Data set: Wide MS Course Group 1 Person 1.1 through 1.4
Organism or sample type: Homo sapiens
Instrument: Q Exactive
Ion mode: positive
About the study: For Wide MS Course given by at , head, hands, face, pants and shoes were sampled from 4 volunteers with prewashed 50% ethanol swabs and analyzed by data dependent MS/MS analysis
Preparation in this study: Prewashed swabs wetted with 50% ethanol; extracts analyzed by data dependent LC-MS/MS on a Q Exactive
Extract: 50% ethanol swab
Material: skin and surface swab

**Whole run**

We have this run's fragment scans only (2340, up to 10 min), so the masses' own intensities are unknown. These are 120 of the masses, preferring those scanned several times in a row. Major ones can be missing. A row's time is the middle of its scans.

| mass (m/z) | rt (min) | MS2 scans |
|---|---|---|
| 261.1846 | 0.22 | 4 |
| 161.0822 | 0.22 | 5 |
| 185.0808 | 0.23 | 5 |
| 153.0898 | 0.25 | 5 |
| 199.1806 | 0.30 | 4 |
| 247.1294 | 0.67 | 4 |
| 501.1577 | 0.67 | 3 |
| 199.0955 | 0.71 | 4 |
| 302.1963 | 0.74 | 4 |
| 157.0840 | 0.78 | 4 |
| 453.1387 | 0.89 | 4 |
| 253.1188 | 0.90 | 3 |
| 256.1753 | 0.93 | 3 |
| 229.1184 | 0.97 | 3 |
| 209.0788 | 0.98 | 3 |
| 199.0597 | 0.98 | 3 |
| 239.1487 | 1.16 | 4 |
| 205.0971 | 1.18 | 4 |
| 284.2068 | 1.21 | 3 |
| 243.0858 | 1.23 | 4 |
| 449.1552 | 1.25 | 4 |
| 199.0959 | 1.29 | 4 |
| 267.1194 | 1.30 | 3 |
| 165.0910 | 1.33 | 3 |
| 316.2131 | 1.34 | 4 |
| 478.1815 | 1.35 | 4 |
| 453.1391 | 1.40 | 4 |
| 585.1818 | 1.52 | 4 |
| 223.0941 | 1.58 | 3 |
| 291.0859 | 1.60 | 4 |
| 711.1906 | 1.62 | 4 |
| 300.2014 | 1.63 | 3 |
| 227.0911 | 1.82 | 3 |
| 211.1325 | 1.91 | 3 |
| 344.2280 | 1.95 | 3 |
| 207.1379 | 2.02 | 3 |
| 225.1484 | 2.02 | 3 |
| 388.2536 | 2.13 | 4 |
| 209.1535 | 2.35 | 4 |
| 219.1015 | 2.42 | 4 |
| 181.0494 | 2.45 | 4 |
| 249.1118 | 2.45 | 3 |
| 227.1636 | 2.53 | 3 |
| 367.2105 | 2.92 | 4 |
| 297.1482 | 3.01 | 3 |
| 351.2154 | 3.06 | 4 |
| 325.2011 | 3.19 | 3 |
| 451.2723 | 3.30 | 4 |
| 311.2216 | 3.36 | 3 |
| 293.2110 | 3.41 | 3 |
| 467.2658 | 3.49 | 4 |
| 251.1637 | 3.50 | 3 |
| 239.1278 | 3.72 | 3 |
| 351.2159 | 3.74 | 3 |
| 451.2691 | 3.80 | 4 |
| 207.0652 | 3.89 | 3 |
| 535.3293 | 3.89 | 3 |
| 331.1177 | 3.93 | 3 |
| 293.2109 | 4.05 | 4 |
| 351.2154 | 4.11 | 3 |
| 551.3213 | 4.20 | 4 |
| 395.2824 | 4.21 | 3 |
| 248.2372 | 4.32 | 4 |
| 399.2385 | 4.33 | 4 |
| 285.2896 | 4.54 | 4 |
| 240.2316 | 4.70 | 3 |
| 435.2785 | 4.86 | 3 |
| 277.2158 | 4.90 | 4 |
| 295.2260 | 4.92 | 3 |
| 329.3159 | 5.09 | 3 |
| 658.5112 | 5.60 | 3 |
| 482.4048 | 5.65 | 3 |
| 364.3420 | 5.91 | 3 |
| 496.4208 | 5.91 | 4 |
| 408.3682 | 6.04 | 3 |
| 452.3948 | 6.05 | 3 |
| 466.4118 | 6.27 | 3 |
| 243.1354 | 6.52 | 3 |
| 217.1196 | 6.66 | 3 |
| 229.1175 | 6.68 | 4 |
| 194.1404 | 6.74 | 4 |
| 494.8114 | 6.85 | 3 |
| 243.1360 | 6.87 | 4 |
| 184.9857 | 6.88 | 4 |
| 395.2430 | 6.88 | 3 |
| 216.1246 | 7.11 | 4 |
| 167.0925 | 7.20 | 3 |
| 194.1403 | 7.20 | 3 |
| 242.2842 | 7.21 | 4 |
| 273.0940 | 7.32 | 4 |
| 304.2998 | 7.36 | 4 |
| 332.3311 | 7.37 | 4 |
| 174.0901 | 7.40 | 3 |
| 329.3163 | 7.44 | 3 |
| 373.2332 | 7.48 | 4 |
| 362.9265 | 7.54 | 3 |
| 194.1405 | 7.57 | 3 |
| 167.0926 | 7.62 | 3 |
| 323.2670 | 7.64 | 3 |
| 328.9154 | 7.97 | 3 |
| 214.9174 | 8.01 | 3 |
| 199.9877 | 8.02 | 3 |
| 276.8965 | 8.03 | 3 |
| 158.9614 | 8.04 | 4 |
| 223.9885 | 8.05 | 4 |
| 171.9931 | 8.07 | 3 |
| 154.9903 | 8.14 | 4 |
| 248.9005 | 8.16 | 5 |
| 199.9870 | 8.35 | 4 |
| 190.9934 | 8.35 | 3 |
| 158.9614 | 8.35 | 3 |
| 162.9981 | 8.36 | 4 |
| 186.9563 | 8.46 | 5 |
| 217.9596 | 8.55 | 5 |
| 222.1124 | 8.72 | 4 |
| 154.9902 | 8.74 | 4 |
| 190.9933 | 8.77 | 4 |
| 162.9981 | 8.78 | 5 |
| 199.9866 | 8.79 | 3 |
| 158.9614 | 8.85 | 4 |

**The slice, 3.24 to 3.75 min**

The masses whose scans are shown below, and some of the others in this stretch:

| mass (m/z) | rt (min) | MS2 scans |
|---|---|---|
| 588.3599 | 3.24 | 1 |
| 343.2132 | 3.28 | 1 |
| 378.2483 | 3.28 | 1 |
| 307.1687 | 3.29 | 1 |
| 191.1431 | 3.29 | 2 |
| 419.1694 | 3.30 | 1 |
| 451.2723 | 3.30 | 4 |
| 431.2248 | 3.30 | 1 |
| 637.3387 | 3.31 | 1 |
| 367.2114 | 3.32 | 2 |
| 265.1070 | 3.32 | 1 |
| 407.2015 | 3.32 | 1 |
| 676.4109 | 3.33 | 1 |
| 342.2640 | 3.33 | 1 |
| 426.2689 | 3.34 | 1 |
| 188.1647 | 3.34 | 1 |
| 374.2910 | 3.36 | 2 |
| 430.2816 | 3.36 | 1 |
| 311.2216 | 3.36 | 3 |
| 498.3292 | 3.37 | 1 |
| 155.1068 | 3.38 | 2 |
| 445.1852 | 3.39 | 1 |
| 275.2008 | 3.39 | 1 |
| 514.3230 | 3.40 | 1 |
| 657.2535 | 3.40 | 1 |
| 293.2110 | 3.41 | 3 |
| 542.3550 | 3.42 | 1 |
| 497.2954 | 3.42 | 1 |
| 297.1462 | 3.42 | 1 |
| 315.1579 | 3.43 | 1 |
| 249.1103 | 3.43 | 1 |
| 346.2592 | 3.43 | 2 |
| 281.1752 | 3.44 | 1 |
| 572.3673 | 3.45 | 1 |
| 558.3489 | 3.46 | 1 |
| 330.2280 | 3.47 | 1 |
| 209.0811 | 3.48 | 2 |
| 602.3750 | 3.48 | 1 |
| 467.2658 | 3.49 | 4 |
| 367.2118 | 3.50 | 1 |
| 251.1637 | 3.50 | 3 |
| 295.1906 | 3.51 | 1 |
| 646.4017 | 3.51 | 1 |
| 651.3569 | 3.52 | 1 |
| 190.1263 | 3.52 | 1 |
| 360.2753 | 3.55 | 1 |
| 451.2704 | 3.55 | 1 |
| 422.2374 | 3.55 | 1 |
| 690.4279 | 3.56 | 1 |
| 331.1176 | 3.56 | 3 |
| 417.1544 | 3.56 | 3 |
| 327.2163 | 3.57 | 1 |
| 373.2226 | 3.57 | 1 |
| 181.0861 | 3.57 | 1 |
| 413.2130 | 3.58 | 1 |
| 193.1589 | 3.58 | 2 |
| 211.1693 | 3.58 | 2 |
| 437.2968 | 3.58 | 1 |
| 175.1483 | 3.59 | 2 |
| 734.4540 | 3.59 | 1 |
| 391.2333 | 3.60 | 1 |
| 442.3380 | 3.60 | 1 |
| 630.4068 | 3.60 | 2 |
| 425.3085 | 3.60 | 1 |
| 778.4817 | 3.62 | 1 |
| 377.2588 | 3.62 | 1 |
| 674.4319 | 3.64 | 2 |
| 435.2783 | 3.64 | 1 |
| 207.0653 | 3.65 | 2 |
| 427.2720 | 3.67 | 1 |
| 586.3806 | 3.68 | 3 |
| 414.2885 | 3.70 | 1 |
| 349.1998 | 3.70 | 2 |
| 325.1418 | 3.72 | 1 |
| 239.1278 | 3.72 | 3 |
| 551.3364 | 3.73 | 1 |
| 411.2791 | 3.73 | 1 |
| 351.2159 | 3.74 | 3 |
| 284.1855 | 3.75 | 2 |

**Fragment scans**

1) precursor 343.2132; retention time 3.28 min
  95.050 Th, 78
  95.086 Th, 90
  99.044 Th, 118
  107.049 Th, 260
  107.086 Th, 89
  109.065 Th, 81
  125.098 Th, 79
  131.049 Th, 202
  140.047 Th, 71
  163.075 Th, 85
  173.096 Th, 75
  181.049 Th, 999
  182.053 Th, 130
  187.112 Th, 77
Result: Ion formula probably C18H31O6+. Another ion of the same compound would help confirm this.
Fragment ions:
- 95.050 = C6H7O+
- 95.086 = C7H11+
- 99.044 = C5H7O2+
- 107.049 = C7H7O+
- 107.086 = C8H11+
- 109.065 = C7H9O+
- 131.049 = C9H7O+
- 163.075 = C10H11O2+
- 173.096 = C12H13O+
- 181.049 = C9H9O4+
- 187.112 = C13H15O+

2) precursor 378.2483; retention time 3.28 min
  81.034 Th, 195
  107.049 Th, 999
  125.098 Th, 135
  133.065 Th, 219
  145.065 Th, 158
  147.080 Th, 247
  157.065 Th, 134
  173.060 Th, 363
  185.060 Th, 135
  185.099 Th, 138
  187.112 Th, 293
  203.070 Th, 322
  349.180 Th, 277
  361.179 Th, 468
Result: Ion formula probably C18H36NO7+. Another ion of the same compound would help confirm this.
Fragment ions:
- 81.034 = C5H5O+
- 107.049 = C7H7O+
- 133.065 = C9H9O+
- 145.065 = C10H9O+
- 147.080 = C10H11O+
- 157.065 = C11H9O+
- 173.060 = C11H9O2+
- 185.060 = C12H9O2+
- 187.112 = C13H15O+
- 203.070 = C12H11O3+

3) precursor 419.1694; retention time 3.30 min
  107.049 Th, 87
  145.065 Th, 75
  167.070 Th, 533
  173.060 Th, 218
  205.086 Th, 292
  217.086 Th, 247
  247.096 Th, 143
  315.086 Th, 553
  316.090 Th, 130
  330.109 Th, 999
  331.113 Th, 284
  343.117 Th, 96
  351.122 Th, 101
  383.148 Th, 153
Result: [M+H]+ of C22H26O8; probably syringaresinol, COc1cc(C2OCC3C(c4cc(OC)c(O)c(OC)c4)OCC23)cc(OC)c1O or a near isomer.
Fragment ions:
- 107.049 = C7H7O+
- 145.065 = C10H9O+
- 167.070 = C9H11O3+
- 173.060 = C11H9O2+
- 205.086 = C12H13O3+
- 217.086 = C13H13O3+
- 247.096 = C14H15O4+
- 315.086 = C17H15O6+
- 330.109 = C18H18O6+•
- 343.117 = C19H19O6+ loss of C3H8O2
- 351.122 = C21H19O5+
- 383.148 = C22H23O6+ loss of 2 H2O
Possible structures for C22H26O8 [M+H]+ (probability):
- syringaresinol, COc1cc(C2OCC3C(c4cc(OC)c(O)c(OC)c4)OCC23)cc(OC)c1O, p=0.33
- other, p=0.67

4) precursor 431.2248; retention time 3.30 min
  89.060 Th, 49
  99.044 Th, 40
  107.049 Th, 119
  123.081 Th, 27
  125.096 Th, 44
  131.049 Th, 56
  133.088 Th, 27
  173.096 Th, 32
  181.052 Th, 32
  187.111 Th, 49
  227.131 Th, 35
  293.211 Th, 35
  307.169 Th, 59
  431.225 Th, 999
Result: Ion formula probably C19H36NaO9+. Another ion of the same compound would help confirm this.
Fragment ions:
- 89.060 = C4H9O2+
- 99.044 = C5H7O2+
- 107.049 = C7H7O+
- 123.081 = C8H11O+
- 125.096 = C8H13O+
- 131.049 = C9H7O+
- 173.096 = C12H13O+
- 187.111 = C13H15O+
- 293.211 = C18H29O3+
- 431.225 = precursor

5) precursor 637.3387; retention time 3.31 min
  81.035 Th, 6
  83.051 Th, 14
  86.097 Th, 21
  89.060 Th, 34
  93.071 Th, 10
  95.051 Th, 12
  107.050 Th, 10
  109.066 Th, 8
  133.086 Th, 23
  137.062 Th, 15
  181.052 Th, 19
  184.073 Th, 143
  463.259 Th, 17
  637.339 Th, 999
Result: By mass alone: 133.086 C6H13O3+, 89.060 C4H9O2+, 86.097 C5H12N+. Often a marker: 133.086 (polyethylene glycol unit), 89.060 (polyethylene glycol unit); isomers are possible.

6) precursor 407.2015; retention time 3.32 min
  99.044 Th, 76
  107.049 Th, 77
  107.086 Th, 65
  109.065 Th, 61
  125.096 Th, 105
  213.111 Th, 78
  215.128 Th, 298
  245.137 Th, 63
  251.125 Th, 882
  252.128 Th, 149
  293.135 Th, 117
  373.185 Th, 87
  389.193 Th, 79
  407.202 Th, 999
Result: By mass alone: 125.096 C8H13O+, 109.065 C7H9O+, 107.086 C8H11+, 107.049 C7H7O+, 99.044 C5H7O2+.

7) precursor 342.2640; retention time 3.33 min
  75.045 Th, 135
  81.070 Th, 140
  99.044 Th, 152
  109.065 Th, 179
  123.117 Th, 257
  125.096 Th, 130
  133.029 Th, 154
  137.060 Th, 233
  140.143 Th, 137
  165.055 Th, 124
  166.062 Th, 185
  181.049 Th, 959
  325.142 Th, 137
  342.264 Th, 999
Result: Ion formula probably C19H36NO4+.
Fragment ions:
- 75.045 = C3H7O2+
- 81.070 = C6H9+
- 99.044 = C5H7O2+
- 109.065 = C7H9O+
- 123.117 = C9H15+
- 125.096 = C8H13O+
- 133.029 = C8H5O2+
- 137.060 = C8H9O2+
- 140.143 = C9H18N+
- 165.055 = C9H9O3+
- 166.062 = C9H10O3+•
- 342.264 = precursor

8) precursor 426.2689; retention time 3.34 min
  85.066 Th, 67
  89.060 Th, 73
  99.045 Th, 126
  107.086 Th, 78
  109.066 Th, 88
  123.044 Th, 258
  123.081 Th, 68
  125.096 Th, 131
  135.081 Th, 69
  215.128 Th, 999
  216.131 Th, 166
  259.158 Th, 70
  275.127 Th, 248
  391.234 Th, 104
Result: Ion formula probably C19H40NO9+.
Fragment ions:
- 89.060 = C4H9O2+
- 99.045 = C5H7O2+
- 107.086 = C8H11+
- 123.044 = C7H7O2+
- 123.081 = C8H11O+
- 125.096 = C8H13O+
- 135.081 = C9H11O+
- 215.128 = C11H19O4+
- 391.234 = C19H35O8+ loss of H2O + NH3

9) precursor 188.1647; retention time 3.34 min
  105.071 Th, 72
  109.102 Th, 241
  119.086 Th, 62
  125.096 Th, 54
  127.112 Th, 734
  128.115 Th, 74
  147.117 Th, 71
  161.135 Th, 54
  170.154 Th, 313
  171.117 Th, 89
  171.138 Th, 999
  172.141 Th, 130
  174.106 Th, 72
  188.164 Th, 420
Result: Ion C10H22NO2+, likely [M+H]+ of C10H21NO2; structure open. Class: Organonitrogen compounds.
Fragment ions:
- 109.102 = C8H13+
- 125.096 = C8H13O+
- 127.112 = C8H15O+ loss of C2H7NO
- 170.154 = C10H20NO+ loss of H2O
- 171.138 = C10H19O2+ loss of NH3
- 188.164 = precursor
Possible structures for C10H21NO2 [M+H]+ (probability):
- NAE 8:0, CCCCCCCC(=O)NCCO, p=0.35
- 2-aminoethyl octanoate, CCCCCCCC(=O)OCCN (in silico), p=0.04
- other, p=0.61

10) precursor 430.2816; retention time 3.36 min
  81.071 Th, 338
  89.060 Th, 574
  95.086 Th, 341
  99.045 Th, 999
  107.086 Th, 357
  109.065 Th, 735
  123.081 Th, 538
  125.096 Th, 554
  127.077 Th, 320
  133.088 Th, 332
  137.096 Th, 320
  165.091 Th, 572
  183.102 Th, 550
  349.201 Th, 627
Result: Ion formula probably C22H40NO7+. A better scan would help confirm this.
Fragment ions:
- 81.071 = C6H9+
- 89.060 = C4H9O2+
- 95.086 = C7H11+
- 99.045 = C5H7O2+
- 107.086 = C8H11+
- 109.065 = C7H9O+
- 123.081 = C8H11O+
- 125.096 = C8H13O+
- 137.096 = C9H13O+
- 165.091 = C10H13O2+
- 183.102 = C10H15O3+
- 349.201 = C20H29O5+

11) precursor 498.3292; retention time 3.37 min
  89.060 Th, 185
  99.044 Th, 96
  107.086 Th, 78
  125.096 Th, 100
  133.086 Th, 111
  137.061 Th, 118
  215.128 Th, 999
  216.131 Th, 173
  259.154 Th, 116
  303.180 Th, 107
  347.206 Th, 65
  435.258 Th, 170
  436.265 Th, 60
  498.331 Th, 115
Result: Ion formula probably C23H48NO10+.
Fragment ions:
- 89.060 = C4H9O2+
- 99.044 = C5H7O2+
- 107.086 = C8H11+
- 125.096 = C8H13O+
- 133.086 = C6H13O3+
- 215.128 = C11H19O4+
- 259.154 = C13H23O5+
- 435.258 = C21H39O9+
- 498.331 = precursor

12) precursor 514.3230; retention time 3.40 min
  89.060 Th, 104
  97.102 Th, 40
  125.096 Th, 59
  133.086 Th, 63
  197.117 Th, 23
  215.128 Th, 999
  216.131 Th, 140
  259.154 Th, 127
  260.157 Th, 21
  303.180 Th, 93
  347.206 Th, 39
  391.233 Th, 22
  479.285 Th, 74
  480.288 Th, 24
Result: Ion C23H48NO11+, likely [M+NH4]+ of C23H44O11; structure open.
Fragment ions:
- 89.060 = C4H9O2+
- 97.102 = C7H13+
- 125.096 = C8H13O+
- 133.086 = C6H13O3+
- 215.128 = C11H19O4+
- 259.154 = C13H23O5+
- 479.285 = C23H43O10+ loss of H2O + NH3

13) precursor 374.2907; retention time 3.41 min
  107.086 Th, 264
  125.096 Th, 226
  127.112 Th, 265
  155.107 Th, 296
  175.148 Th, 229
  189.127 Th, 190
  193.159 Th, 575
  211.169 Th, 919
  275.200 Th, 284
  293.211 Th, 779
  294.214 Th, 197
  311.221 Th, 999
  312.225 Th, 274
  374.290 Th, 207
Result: Ion C20H40NO5+, likely [M+NH4]+ of C20H36O5; structure open. A better scan would help confirm this.
Fragment ions:
- 107.086 = C8H11+
- 125.096 = C8H13O+
- 127.112 = C8H15O+
- 155.107 = C9H15O2+
- 175.148 = C13H19+
- 189.127 = C13H17O+
- 193.159 = C13H21O+
- 211.169 = C13H23O2+
- 275.200 = C18H27O2+
- 293.211 = C18H29O3+
- 311.221 = C18H31O4+
- 374.290 = precursor

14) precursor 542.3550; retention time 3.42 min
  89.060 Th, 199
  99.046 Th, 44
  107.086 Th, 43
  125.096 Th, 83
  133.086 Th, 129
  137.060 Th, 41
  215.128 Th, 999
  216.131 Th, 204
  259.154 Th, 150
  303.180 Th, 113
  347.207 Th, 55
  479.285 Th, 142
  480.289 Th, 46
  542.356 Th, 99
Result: Ion C25H52NO11+, likely [M+NH4]+ of C25H48O11; structure open.
Fragment ions:
- 89.060 = C4H9O2+
- 107.086 = C8H11+
- 125.096 = C8H13O+
- 133.086 = C6H13O3+
- 137.060 = C8H9O2+
- 215.128 = C11H19O4+
- 259.154 = C13H23O5+
- 479.285 = C23H43O10+
- 542.356 = precursor

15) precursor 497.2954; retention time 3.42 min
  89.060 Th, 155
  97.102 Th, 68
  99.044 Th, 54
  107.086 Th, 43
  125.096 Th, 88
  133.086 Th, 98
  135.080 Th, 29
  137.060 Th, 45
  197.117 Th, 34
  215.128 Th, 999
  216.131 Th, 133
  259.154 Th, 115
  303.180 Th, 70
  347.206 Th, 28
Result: Comes out with scan 12, and together they fit one molecule, C23H44O11, as [M+NH4]+ there and [M+H]+ here. That would make the ion C23H45O11+.
Fragment ions:
- 89.060 = C4H9O2+
- 97.102 = C7H13+
- 99.044 = C5H7O2+
- 107.086 = C8H11+
- 125.096 = C8H13O+
- 133.086 = C6H13O3+
- 137.060 = C8H9O2+
- 215.128 = C11H19O4+
- 259.154 = C13H23O5+
- 303.180 = C15H27O6+
Possible structures for C23H44O11 [M+H]+ (probability):
- O=C(CCCCCCCC(=O)OCCOCCOCCOCCO)OCCOCCOCCO (in silico), p=0.08
- O=C(O)CCCCCCCC(=O)OCCOCCOCCOCCOCCOCCOCCO (in silico), p=0.05
- other, p=0.87

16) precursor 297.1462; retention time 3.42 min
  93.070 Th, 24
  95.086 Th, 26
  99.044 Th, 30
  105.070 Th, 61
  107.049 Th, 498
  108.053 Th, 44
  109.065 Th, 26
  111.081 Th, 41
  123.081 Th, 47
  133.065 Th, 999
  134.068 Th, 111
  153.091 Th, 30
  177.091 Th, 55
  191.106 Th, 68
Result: Ranked ion formulas (unconfirmed): C12H26O6P+ 0.83; C17H22NaO3+ 0.14. If right, neutral C12H25O6P, [M+H]+. If C12H26O6P+: fragments: 191.106 C12H15O2+, 177.091 C11H13O2+, 133.065 C9H9O+, 123.081 C8H11O+, 111.081 C7H11O+, 107.049 C7H7O+, 105.070 C8H9+.

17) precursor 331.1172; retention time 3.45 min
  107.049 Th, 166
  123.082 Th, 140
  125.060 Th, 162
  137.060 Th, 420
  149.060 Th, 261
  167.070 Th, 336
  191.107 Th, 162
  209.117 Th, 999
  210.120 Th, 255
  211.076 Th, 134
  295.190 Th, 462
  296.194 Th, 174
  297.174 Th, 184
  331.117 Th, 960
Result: Ion formula probably C18H19O6+. A better scan would help confirm this.
Fragment ions:
- 107.049 = C7H7O+
- 125.060 = C7H9O2+
- 137.060 = C8H9O2+
- 149.060 = C9H9O2+
- 167.070 = C9H11O3+
- 191.107 = C12H15O2+
- 211.076 = C14H11O2+
- 331.117 = precursor

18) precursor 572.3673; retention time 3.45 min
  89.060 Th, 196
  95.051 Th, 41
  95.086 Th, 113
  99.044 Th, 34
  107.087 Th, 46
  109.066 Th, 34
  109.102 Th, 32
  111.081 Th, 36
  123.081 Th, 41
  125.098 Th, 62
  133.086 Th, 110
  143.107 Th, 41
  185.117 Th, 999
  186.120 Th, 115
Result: Ion formula probably C28H56NNaO7P+. This spectrum alone may not be enough to confirm it.
Fragment ions:
- 95.086 = C7H11+
- 123.081 = C8H11O+
- 143.107 = C8H15O2+
- 185.117 = C10H17O3+

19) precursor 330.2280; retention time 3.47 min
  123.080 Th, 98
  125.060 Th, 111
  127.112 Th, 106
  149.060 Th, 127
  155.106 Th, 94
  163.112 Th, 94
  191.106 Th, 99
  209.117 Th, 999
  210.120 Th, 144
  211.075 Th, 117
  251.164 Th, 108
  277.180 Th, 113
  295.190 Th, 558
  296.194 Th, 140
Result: Ion C17H32NO5+, likely [M+NH4]+ of C17H28O5; structure open. Much of the strong signal is not assigned to this ion.

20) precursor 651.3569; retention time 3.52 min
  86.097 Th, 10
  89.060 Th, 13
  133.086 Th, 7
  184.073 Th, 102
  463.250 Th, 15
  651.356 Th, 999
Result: By mass alone: 133.086 C6H13O3+, 89.060 C4H9O2+, 86.097 C5H12N+.

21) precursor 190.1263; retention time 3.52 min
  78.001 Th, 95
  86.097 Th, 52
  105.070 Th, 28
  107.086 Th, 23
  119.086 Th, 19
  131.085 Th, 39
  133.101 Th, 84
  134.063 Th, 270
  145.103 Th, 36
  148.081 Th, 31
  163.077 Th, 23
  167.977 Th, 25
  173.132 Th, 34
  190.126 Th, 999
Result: Ion formula probably C9H20NOS+.
Fragment ions:
- 78.001 = CH4NOS+
- 86.097 = C5H12N+
- 107.086 = C8H11+
- 134.063 = C5H12NOS+ loss of C4H8
- 190.126 = precursor

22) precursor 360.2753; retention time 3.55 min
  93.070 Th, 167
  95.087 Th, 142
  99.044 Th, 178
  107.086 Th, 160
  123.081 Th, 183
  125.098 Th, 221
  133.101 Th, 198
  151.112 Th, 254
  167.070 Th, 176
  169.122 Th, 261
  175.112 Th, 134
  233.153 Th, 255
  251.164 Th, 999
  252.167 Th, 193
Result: Ranked ion formulas (unconfirmed): C19H38NO5+ 0.10. By mass alone: 169.122 C10H17O2+, 151.112 C10H15O+, 133.101 C10H13+, 123.081 C8H11O+, 107.086 C8H11+, 99.044 C5H7O2+, 93.070 C7H9+.

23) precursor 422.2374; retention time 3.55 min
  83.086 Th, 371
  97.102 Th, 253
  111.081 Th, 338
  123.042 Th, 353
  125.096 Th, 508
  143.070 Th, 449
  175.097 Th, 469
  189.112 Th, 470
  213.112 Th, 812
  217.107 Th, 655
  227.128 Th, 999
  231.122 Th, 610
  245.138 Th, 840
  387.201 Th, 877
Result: Ion formula probably C19H36NO9+.
Fragment ions:
- 83.086 = C6H11+
- 97.102 = C7H13+
- 111.081 = C7H11O+
- 125.096 = C8H13O+
- 143.070 = C7H11O3+
- 175.097 = C8H15O4+
- 189.112 = C9H17O4+
- 213.112 = C11H17O4+
- 217.107 = C10H17O5+
- 227.128 = C12H19O4+
- 231.122 = C11H19O5+
- 245.138 = C12H21O5+
- 387.201 = C19H31O8+ loss of H2O + NH3

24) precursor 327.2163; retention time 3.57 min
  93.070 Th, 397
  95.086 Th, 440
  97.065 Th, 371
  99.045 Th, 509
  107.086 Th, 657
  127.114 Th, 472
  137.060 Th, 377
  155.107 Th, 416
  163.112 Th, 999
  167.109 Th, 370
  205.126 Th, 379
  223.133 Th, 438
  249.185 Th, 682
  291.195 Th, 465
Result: Ion C18H31O5+, likely [M+H]+ of C18H30O5; structure open.
Fragment ions:
- 93.070 = C7H9+
- 95.086 = C7H11+
- 97.065 = C6H9O+
- 99.045 = C5H7O2+
- 107.086 = C8H11+
- 137.060 = C8H9O2+
- 155.107 = C9H15O2+
- 163.112 = C11H15O+
- 223.133 = C13H19O3+
- 249.185 = C16H25O2+ loss of C2H6O3
- 291.195 = C18H27O3+ loss of 2 H2O

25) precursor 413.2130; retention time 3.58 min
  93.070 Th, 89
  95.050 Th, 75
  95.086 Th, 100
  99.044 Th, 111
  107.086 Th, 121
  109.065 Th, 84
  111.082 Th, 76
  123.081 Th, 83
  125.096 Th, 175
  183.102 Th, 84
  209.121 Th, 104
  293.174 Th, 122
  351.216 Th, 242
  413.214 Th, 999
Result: By mass alone: 125.096 C8H13O+, 123.081 C8H11O+, 109.065 C7H9O+, 107.086 C8H11+, 99.044 C5H7O2+, 95.086 C7H11+, 95.050 C6H7O+, 93.070 C7H9+.

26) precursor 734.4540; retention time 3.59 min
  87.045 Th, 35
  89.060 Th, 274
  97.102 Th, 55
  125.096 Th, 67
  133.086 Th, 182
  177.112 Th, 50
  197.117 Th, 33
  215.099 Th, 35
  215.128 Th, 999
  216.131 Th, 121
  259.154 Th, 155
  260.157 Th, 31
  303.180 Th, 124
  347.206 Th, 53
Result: Ion C33H68NO16+, likely [M+NH4]+ of C33H64O16; structure open.
Fragment ions:
- 89.060 = C4H9O2+
- 97.102 = C7H13+
- 125.096 = C8H13O+
- 133.086 = C6H13O3+
- 177.112 = C8H17O4+
- 215.128 = C11H19O4+
- 259.154 = C13H23O5+
- 303.180 = C15H27O6+
- 347.206 = C17H31O7+

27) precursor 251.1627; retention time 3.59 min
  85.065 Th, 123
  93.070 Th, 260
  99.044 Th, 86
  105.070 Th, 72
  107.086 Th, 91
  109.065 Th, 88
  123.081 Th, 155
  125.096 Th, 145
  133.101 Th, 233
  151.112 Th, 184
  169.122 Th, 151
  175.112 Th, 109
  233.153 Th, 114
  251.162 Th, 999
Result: Precursor loses H2O to 233.153. By mass alone: 169.122 C10H17O2+, 151.112 C10H15O+, 133.101 C10H13+, 125.096 C8H13O+, 123.081 C8H11O+, 109.065 C7H9O+, 107.086 C8H11+, 105.070 C8H9+, 99.044 C5H7O2+, 93.070 C7H9+, 85.065 C5H9O+.

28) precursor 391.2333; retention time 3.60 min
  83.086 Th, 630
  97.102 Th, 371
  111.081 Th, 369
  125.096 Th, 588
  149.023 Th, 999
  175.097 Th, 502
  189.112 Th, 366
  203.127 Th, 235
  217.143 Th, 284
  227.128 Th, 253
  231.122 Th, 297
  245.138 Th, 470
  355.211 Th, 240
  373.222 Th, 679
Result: Ion formula probably C19H35O8+.
Fragment ions:
- 83.086 = C6H11+
- 97.102 = C7H13+
- 111.081 = C7H11O+
- 125.096 = C8H13O+
- 149.023 = C8H5O3+
- 175.097 = C8H15O4+
- 189.112 = C9H17O4+
- 203.127 = C10H19O4+
- 217.143 = C11H21O4+
- 227.128 = C12H19O4+
- 231.122 = C11H19O5+
- 245.138 = C12H21O5+
- 355.211 = C19H31O6+ loss of 2 H2O
- 373.222 = C19H33O7+ loss of H2O

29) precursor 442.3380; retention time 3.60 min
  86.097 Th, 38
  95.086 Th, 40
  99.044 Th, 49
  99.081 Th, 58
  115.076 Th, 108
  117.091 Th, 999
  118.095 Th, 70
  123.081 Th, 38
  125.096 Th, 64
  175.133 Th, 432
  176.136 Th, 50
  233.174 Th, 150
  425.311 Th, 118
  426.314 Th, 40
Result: [M+NH4]+ of C21H44O8, probably PPG (7), CC(O)COC(C)COC(C)COC(C)COC(C)COC(C)COC(C)CO. Class: Organooxygen compounds.
Fragment ions:
- 95.086 = C7H11+
- 99.044 = C5H7O2+
- 99.081 = C6H11O+
- 115.076 = C6H11O2+
- 117.091 = C6H13O2+
- 125.096 = C8H13O+
- 175.133 = C9H19O3+
- 233.174 = C12H25O4+
- 425.311 = C21H45O8+ loss of NH3
Possible structures for C21H44O8 [M+NH4]+ (probability):
- PPG (7), CC(O)COC(C)COC(C)COC(C)COC(C)COC(C)COC(C)CO, p=0.72
- CC(O)COCC(C)OCC(C)OCC(C)OCC(C)OCC(C)OCC(C)O, p=0.04
- other, p=0.24

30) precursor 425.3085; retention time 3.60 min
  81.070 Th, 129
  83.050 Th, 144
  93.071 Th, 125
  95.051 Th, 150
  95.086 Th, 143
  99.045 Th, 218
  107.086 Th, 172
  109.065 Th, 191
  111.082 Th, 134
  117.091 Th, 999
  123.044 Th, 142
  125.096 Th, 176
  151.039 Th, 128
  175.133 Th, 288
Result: [M+H]+ of C21H44O8; probably PPG (7), CC(O)COC(C)COC(C)COC(C)COC(C)COC(C)COC(C)CO or a near isomer. Class: Organooxygen compounds.
Fragment ions:
- 81.070 = C6H9+
- 83.050 = C5H7O+
- 95.086 = C7H11+
- 99.045 = C5H7O2+
- 107.086 = C8H11+
- 109.065 = C7H9O+
- 117.091 = C6H13O2+
- 123.044 = C7H7O2+
- 125.096 = C8H13O+
- 151.039 = C8H7O3+
- 175.133 = C9H19O3+
Possible structures for C21H44O8 [M+H]+ (probability):
- PPG (7), CC(O)COC(C)COC(C)COC(C)COC(C)COC(C)COC(C)CO, p=0.33
- OCCCOCCCOCCCOCCCOCCCOCCCOCCCO, p=0.05
- CC(O)COCC(C)OCC(C)OCC(C)OCC(C)OCC(C)OCC(C)O, p=0.04
- other, p=0.58

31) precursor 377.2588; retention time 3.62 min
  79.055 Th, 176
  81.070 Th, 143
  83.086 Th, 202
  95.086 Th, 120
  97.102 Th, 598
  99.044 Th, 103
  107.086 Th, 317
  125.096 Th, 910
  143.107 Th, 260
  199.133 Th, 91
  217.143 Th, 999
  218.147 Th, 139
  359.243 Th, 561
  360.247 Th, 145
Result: By mass alone: 143.107 C8H15O2+, 125.096 C8H13O+, 107.086 C8H11+, 99.044 C5H7O2+, 97.102 C7H13+, 95.086 C7H11+, 83.086 C6H11+, 81.070 C6H9+, 79.055 C6H7+.

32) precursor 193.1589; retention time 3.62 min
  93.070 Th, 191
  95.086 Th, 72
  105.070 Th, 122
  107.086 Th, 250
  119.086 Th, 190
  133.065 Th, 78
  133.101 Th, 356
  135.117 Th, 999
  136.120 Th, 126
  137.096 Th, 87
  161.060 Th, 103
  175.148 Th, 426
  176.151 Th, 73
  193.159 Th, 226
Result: Ion C13H21O+, likely [M+H]+ of C13H20O; structure open.
Fragment ions:
- 93.070 = C7H9+
- 95.086 = C7H11+ loss of C6H10O
- 105.070 = C8H9+ loss of C5H12O
- 107.086 = C8H11+ loss of C5H10O
- 119.086 = C9H11+ loss of C4H10O
- 133.101 = C10H13+ loss of C3H8O
- 135.117 = C10H15+ loss of C3H6O
- 137.096 = C9H13O+ loss of C4H8
- 175.148 = C13H19+ loss of H2O
- 193.159 = precursor
Possible structures for C13H20O [M+H]+ (probability):
- Ionone, CC(=O)C=CC1C(C)=CCCC1(C)C, p=0.07
- 1-(3-methyl-6-prop-1-en-2-ylcyclohex-2-en-1-yl)propan-2-one, C=C(C)C1CCC(C)=CC1CC(C)=O, p=0.05
- pseudoionone, CC(=O)C=CC=C(C)CCC=C(C)C, p=0.04
- other, p=0.84

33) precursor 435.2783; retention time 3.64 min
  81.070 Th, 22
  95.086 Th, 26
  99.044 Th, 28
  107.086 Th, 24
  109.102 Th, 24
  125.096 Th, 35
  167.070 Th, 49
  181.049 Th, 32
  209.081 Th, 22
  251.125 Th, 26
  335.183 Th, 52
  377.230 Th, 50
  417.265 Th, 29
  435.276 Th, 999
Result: By mass alone: 125.096 C8H13O+, 109.102 C8H13+, 107.086 C8H11+, 99.044 C5H7O2+, 95.086 C7H11+, 81.070 C6H9+.

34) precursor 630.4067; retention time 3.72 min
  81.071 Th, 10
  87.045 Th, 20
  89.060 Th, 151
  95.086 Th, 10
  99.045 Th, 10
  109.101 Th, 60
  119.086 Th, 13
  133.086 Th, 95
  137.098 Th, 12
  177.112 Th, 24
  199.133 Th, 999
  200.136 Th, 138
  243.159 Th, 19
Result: Ion formula probably C29H60NO13+.
Fragment ions:
- 89.060 = C4H9O2+
- 109.101 = C8H13+
- 133.086 = C6H13O3+
- 199.133 = C11H19O3+

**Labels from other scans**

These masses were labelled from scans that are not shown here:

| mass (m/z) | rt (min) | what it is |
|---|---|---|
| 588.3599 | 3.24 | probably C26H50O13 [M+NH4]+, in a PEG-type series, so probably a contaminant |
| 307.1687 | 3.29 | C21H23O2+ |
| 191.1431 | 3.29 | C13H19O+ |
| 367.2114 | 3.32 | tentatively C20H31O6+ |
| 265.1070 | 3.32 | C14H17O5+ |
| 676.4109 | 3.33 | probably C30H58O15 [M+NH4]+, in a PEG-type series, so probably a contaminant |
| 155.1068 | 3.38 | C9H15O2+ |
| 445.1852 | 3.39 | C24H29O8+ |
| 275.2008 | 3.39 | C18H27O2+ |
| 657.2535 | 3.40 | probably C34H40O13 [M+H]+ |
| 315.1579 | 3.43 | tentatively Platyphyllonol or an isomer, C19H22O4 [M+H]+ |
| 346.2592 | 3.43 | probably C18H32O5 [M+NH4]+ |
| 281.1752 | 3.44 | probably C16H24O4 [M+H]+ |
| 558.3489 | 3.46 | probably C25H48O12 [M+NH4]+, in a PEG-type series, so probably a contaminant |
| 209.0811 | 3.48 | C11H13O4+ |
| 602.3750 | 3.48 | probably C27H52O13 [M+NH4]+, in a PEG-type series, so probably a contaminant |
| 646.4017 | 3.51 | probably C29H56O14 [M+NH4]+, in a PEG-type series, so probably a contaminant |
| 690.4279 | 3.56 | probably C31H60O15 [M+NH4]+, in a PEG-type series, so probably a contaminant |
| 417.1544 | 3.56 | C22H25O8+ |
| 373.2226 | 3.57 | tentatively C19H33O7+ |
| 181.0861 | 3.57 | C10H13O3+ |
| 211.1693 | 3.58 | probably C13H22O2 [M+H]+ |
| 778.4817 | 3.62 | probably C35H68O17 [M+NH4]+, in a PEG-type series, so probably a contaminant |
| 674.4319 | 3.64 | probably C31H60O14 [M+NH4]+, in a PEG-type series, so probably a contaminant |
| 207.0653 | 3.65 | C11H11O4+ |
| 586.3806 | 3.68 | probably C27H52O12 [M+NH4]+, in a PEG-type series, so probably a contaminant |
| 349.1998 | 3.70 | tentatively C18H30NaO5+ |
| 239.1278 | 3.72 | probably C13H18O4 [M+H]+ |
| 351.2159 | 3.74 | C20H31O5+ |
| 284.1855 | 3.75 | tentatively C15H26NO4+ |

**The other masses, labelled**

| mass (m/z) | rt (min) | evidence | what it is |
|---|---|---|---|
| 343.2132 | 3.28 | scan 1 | tentatively C18H31O6+ |
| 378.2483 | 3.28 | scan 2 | tentatively C18H36NO7+ |
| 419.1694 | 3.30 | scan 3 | likely syringaresinol or an isomer, C22H26O8 [M+H]+ |
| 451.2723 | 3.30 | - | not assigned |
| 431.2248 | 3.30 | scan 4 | tentatively C19H36NaO9+ |
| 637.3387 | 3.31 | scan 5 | not assigned |
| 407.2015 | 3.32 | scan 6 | not assigned |
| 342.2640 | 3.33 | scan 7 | tentatively C19H36NO4+ |
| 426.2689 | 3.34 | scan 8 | tentatively C19H40NO9+ |
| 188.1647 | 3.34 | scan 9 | probably C10H21NO2 [M+H]+ |
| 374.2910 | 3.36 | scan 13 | probably C20H36O5 [M+NH4]+ |
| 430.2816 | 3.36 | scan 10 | tentatively C22H40NO7+ |
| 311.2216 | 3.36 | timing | probably [M+H-H2O]+ of the molecule that gives 346.2592 (C18H32O5) |
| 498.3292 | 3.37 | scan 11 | tentatively C23H48NO10+, in a PEG-type series, so probably a contaminant |
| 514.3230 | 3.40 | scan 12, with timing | probably [M+NH4]+ of the molecule that gives 497.2954 (C23H44O11) |
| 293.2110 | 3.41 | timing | probably [M+H-2H2O]+ of the molecule that gives 346.2592 (C18H32O5) |
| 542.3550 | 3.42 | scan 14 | probably C25H48O11 [M+NH4]+, in a PEG-type series, so probably a contaminant |
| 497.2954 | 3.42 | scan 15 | probably C23H44O11 [M+H]+ |
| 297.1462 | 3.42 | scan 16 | not assigned |
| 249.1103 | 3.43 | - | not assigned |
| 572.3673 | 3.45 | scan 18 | tentatively C28H56NNaO7P+ |
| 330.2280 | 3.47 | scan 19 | probably C17H28O5 [M+NH4]+ (the spectrum may be mixed) |
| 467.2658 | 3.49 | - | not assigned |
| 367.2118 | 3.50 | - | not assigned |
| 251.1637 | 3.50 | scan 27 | not assigned |
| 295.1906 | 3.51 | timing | probably [M+H-H2O]+ of the molecule that gives 330.2280 (C17H28O5) |
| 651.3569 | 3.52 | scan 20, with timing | probably [M+Na]+ of the molecule that gives 646.4017 (C29H56O14), in a PEG-type series, so probably a contaminant |
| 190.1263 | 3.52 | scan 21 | tentatively C9H20NOS+ |
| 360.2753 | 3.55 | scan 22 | not assigned |
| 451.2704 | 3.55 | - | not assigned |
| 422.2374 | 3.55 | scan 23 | tentatively C19H36NO9+ |
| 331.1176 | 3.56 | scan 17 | tentatively C18H19O6+ |
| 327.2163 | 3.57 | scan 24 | probably C18H30O5 [M+H]+ |
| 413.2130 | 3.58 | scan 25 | not assigned |
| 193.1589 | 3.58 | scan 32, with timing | probably [M+H-H2O]+ of the molecule that gives 211.1693 (C13H22O2) |
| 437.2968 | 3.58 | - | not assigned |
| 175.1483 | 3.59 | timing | probably [M+H-2H2O]+ of the molecule that gives 211.1693 (C13H22O2) |
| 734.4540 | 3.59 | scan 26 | probably C33H64O16 [M+NH4]+, in a PEG-type series, so probably a contaminant |
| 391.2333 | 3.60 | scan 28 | tentatively C19H35O8+ |
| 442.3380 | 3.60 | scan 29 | likely PPG (7), C21H44O8 [M+NH4]+, usually a lab contaminant |
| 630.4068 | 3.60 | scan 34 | tentatively C29H60NO13+, in a PEG-type series, so probably a contaminant |
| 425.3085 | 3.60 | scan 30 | likely PPG (7) or an isomer, C21H44O8 [M+H]+, usually a lab contaminant |
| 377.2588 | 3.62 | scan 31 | not assigned |
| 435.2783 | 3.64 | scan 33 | not assigned |
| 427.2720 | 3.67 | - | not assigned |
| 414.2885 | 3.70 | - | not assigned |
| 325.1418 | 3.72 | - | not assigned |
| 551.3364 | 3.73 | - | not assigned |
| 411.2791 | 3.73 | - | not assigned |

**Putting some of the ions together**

- At 3.42 min, 2 masses probably come from one molecule, C23H44O11: 497.2954 [M+H]+ and 514.3230 [M+NH4]+.
- At 3.43 min, 3 masses probably come from one molecule, C18H32O5: 346.2592 [M+NH4]+, 311.2216 [M+H-H2O]+ and 293.2110 [M+H-2H2O]+.
- At 3.47 min, 2 masses probably come from one molecule, C17H28O5: 330.2280 [M+NH4]+ and 295.1906 [M+H-H2O]+.
- At 3.51 min, 2 masses probably come from one molecule, C29H56O14, in a PEG-type series, so probably a contaminant: 646.4017 [M+NH4]+ and 651.3569 [M+Na]+.
- At 3.58 min, 3 masses probably come from one molecule, C13H22O2: 211.1693 [M+H]+, 193.1589 [M+H-H2O]+ and 175.1483 [M+H-2H2O]+.